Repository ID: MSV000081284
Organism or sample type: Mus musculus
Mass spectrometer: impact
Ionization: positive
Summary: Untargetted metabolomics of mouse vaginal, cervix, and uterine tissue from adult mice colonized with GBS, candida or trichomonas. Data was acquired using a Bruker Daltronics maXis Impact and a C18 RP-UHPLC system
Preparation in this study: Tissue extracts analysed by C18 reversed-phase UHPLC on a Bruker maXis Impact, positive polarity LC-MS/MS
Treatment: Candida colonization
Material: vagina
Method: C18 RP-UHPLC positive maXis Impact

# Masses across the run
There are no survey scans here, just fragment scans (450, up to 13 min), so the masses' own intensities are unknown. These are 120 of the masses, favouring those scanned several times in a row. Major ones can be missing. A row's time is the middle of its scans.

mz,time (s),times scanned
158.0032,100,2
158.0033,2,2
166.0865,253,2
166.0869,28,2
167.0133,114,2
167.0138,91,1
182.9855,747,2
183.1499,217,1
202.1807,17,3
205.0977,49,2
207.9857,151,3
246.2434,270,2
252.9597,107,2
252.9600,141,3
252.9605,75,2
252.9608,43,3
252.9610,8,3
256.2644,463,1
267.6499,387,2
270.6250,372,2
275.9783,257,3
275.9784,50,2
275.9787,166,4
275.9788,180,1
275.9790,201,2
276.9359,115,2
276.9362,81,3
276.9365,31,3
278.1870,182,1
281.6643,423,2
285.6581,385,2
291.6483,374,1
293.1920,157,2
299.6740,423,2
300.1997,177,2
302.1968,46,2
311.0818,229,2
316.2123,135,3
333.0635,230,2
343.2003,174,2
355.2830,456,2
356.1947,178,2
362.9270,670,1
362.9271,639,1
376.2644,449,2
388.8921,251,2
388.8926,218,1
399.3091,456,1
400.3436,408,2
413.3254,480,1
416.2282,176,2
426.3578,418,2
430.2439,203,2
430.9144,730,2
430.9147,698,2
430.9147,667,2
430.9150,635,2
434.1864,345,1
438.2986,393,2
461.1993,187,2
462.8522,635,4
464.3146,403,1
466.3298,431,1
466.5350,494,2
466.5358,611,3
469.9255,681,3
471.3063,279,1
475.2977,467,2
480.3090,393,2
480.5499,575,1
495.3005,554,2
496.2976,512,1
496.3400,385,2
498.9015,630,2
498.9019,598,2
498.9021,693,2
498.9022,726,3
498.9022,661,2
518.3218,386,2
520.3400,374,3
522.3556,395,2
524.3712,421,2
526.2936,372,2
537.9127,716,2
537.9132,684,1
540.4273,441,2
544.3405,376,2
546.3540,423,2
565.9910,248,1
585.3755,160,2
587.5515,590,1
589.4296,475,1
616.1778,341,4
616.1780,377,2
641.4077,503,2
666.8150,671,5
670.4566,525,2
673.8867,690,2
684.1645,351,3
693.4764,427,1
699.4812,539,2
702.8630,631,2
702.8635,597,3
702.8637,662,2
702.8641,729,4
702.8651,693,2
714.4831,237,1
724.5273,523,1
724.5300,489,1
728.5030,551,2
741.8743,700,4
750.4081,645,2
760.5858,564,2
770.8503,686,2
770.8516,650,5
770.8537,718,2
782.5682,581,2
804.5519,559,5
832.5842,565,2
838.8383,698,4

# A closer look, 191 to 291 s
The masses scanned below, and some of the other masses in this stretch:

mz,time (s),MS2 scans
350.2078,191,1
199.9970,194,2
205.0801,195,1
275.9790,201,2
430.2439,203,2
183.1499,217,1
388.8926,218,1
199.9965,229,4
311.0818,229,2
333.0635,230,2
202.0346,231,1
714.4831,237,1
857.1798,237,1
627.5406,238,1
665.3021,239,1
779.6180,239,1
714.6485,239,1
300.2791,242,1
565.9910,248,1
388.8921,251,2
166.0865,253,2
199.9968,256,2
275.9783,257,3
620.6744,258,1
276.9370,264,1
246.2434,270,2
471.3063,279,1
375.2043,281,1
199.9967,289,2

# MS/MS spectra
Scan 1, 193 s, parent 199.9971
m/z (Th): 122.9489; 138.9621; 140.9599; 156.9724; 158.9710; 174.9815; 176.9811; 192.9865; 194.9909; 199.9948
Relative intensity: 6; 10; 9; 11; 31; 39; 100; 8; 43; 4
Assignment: Likely inorganic or metal-containing ion. (p = 0.80)

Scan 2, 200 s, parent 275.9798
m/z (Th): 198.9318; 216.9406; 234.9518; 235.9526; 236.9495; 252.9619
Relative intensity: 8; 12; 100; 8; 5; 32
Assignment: Likely inorganic or metal-containing ion. (p = 0.80)

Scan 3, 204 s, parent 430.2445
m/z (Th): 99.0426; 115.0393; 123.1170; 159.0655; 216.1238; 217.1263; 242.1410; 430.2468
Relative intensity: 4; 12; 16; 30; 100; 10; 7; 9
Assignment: [M+H]+ of C21H35NO8, probably COC(=O)CCC(=O)OCCN1C(C)(C)CC(OC(=O)CCC(=O)OC)CC1(C)C. (p = 0.78). Likely class: Carboxylic acids and derivatives.
Peak assignments:
m/z 115.0393 C5H7O3+ from *C(=O)CCC(=O)OC
m/z 123.1170 C9H15+
m/z 159.0655 C7H11O4+ from *CCOC(=O)CCC(=O)OC
m/z 216.1238 C10H18NO4+
m/z 430.2468 precursor
Ranked candidates for C21H35NO8 [M+H]+:
COC(=O)CCC(=O)OCCN1C(C)(C)CC(OC(=O)CCC(=O)OC)CC1(C)C, p=78%
none of these, p=22%

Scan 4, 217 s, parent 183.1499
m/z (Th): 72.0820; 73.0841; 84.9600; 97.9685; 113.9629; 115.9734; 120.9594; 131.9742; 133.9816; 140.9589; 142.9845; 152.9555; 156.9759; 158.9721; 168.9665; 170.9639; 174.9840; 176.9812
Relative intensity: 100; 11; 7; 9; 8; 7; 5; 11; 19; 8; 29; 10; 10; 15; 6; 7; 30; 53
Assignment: Best ion formula, uncertain: C10H19N2O+. Some main peaks are unassigned, so the spectrum may be mixed.

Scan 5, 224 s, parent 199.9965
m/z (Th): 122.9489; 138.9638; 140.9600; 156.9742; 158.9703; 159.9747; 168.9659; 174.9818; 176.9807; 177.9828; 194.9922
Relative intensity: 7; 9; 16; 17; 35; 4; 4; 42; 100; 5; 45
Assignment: Likely inorganic or metal-containing ion. (p = 0.80)

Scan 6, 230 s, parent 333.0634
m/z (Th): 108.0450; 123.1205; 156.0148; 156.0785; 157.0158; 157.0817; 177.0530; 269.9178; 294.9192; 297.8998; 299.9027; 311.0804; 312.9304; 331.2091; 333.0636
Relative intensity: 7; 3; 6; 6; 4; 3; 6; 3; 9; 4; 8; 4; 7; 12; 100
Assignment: Ion formula C12H14N4NaO4S+; adduct and structure open. This scan alone may not settle the call.

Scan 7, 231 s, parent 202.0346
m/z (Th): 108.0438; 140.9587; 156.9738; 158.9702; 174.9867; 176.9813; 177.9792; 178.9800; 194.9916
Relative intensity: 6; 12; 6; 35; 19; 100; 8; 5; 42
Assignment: Likely inorganic or metal-containing ion. (p = 0.80)

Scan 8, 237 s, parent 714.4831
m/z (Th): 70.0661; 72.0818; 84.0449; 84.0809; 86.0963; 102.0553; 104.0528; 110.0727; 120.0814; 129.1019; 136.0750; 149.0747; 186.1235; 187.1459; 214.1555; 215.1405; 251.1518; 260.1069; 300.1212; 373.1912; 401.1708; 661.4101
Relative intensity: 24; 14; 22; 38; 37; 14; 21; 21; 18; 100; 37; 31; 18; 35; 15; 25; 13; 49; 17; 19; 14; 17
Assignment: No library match. No confident formula.

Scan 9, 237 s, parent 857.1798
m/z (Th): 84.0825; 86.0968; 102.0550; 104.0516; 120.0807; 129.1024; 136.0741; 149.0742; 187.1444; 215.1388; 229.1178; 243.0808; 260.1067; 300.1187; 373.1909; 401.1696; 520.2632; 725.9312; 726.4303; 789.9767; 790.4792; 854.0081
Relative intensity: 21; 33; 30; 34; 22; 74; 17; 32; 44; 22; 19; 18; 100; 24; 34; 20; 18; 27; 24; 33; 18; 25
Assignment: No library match. No confident formula.

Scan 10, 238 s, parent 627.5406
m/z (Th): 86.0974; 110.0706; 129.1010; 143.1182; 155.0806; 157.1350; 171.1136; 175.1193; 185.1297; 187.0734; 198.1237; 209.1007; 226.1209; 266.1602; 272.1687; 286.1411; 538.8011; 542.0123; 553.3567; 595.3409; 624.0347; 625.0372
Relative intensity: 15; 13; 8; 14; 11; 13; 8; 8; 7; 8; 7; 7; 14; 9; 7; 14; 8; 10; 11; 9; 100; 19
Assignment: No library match. No confident formula.

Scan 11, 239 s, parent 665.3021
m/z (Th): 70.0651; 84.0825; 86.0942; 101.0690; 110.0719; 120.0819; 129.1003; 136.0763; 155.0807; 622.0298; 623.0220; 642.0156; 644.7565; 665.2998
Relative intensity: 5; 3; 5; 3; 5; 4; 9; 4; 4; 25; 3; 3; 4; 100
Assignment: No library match. No confident formula.

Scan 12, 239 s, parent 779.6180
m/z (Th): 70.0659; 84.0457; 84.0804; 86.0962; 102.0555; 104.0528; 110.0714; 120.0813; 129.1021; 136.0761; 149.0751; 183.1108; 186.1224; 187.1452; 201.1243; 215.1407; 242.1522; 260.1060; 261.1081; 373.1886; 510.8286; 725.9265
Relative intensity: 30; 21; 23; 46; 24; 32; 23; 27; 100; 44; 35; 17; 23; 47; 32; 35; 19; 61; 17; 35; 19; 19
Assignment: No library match. No confident formula.

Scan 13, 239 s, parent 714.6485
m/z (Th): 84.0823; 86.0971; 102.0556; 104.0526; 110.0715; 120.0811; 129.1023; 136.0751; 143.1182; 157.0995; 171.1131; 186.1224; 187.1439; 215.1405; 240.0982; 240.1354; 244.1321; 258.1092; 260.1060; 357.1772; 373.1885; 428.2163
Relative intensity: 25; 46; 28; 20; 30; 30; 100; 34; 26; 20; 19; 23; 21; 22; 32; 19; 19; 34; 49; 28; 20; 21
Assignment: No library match. No confident formula.

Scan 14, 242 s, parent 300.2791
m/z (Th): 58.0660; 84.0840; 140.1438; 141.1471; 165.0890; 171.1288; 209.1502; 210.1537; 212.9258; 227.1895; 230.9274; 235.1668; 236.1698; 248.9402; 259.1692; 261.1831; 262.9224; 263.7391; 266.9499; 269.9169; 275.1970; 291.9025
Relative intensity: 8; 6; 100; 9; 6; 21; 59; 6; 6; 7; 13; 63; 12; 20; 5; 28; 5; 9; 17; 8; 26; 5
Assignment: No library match. No confident formula.

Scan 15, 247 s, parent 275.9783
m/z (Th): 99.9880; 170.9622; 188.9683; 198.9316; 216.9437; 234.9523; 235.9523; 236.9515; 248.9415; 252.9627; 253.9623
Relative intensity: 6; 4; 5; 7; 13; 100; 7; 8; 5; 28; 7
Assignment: Likely inorganic or metal-containing ion. (p = 0.80)

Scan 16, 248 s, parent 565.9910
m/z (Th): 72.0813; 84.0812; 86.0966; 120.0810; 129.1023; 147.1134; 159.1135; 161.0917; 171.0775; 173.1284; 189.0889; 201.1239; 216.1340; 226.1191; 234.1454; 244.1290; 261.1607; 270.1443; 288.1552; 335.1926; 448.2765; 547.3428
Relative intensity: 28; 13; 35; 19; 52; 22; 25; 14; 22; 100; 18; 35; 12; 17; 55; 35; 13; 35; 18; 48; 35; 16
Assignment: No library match. No confident formula.

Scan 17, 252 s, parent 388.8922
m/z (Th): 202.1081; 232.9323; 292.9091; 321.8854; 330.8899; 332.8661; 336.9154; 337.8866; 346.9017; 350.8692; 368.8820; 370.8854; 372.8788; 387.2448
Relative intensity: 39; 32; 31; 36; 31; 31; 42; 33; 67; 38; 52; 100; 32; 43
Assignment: Likely inorganic or metal-containing ion. (p = 0.65)

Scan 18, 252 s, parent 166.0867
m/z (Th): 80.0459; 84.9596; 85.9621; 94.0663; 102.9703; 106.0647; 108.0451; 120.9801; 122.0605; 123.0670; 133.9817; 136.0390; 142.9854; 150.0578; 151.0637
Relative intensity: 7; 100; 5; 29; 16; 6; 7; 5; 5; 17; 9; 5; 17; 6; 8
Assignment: C9H12NO2+; most likely C9H11NO2 as [M+H]+. No structure assigned. Some main peaks are unassigned, so the spectrum may be mixed.

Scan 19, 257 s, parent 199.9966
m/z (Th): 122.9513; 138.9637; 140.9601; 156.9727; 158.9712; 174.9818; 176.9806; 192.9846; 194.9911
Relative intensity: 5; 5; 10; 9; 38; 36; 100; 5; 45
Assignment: Likely inorganic or metal-containing ion. (p = 0.80)

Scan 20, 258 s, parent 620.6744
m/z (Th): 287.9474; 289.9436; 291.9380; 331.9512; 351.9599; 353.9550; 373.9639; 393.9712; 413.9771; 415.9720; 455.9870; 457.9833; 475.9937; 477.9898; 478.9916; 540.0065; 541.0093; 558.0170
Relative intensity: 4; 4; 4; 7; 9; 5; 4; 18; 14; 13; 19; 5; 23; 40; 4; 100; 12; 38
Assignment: Likely inorganic or metal-containing ion. (p = 0.80)

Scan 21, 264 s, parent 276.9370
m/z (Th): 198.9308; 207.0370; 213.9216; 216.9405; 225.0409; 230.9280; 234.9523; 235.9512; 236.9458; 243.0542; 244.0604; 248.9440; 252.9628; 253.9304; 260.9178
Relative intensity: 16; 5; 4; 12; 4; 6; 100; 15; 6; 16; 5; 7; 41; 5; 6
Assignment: Likely inorganic or metal-containing ion. (p = 0.80)

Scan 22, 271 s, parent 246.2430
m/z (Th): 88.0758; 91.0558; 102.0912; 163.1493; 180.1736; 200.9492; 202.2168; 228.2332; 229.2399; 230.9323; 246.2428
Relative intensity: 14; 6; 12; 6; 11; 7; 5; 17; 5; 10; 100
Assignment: Ion formula C14H32NO2+; adduct and structure open. (p = 1.00).
Peak assignments:
m/z 88.0758 C4H10NO+
m/z 102.0912 C5H12NO+
m/z 202.2168 C12H28NO+ loss of C2H4O
m/z 228.2332 C14H30NO+ loss of H2O
m/z 246.2428 precursor

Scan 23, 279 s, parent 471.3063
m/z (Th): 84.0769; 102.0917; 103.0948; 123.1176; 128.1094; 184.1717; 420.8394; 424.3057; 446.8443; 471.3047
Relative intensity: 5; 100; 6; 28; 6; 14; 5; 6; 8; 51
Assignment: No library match. Ranked ion formulas (unconfirmed): C24H43N2O7+, score 0.14.

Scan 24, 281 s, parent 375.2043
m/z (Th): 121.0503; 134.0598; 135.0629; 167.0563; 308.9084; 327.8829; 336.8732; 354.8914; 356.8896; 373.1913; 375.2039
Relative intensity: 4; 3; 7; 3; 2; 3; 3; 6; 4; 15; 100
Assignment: Ion formula C22H28N2NaO2+; adduct and structure open. Another ion of the same compound would help confirm this.

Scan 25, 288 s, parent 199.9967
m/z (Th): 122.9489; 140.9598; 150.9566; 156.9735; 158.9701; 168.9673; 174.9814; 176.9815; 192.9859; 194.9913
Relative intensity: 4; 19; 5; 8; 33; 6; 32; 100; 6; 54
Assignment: Likely inorganic or metal-containing ion. (p = 0.80)

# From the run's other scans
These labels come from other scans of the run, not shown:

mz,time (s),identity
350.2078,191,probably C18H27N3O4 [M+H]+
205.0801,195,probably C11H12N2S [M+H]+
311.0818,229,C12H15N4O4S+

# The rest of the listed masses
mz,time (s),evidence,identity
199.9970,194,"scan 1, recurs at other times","probably an inorganic or metal-containing ion (perhaps background, or a peak's tail)"
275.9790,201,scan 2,probably an inorganic or metal-containing ion
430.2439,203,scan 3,"likely COC(=O)CCC(=O)OCCN1C(C)(C)CC(OC(=O)CCC(=O)OC)CC1(C)C, C21H35NO8 [M+H]+, usually a lab contaminant"
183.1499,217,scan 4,tentatively C10H19N2O+ (the spectrum may be mixed)
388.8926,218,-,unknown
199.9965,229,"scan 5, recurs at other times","probably an inorganic or metal-containing ion (perhaps background, or a peak's tail)"
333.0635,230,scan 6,probably C12H14N4NaO4S+
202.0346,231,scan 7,probably an inorganic or metal-containing ion
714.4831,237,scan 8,unknown
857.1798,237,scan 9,unknown
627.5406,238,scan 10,unknown
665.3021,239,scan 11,unknown
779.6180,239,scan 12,unknown
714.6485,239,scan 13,unknown
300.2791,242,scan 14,unknown
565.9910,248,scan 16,unknown
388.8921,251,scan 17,probably an inorganic or metal-containing ion
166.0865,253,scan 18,probably C9H11NO2 [M+H]+ (the spectrum may be mixed)
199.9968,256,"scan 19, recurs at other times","probably an inorganic or metal-containing ion (perhaps background, or a peak's tail)"
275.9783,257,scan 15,probably an inorganic or metal-containing ion
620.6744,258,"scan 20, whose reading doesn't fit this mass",unknown
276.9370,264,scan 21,probably an inorganic or metal-containing ion
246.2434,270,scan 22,C14H32NO2+
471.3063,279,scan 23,unknown
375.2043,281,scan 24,probably C22H28N2NaO2+
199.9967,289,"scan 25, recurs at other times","probably an inorganic or metal-containing ion (perhaps background, or a peak's tail)"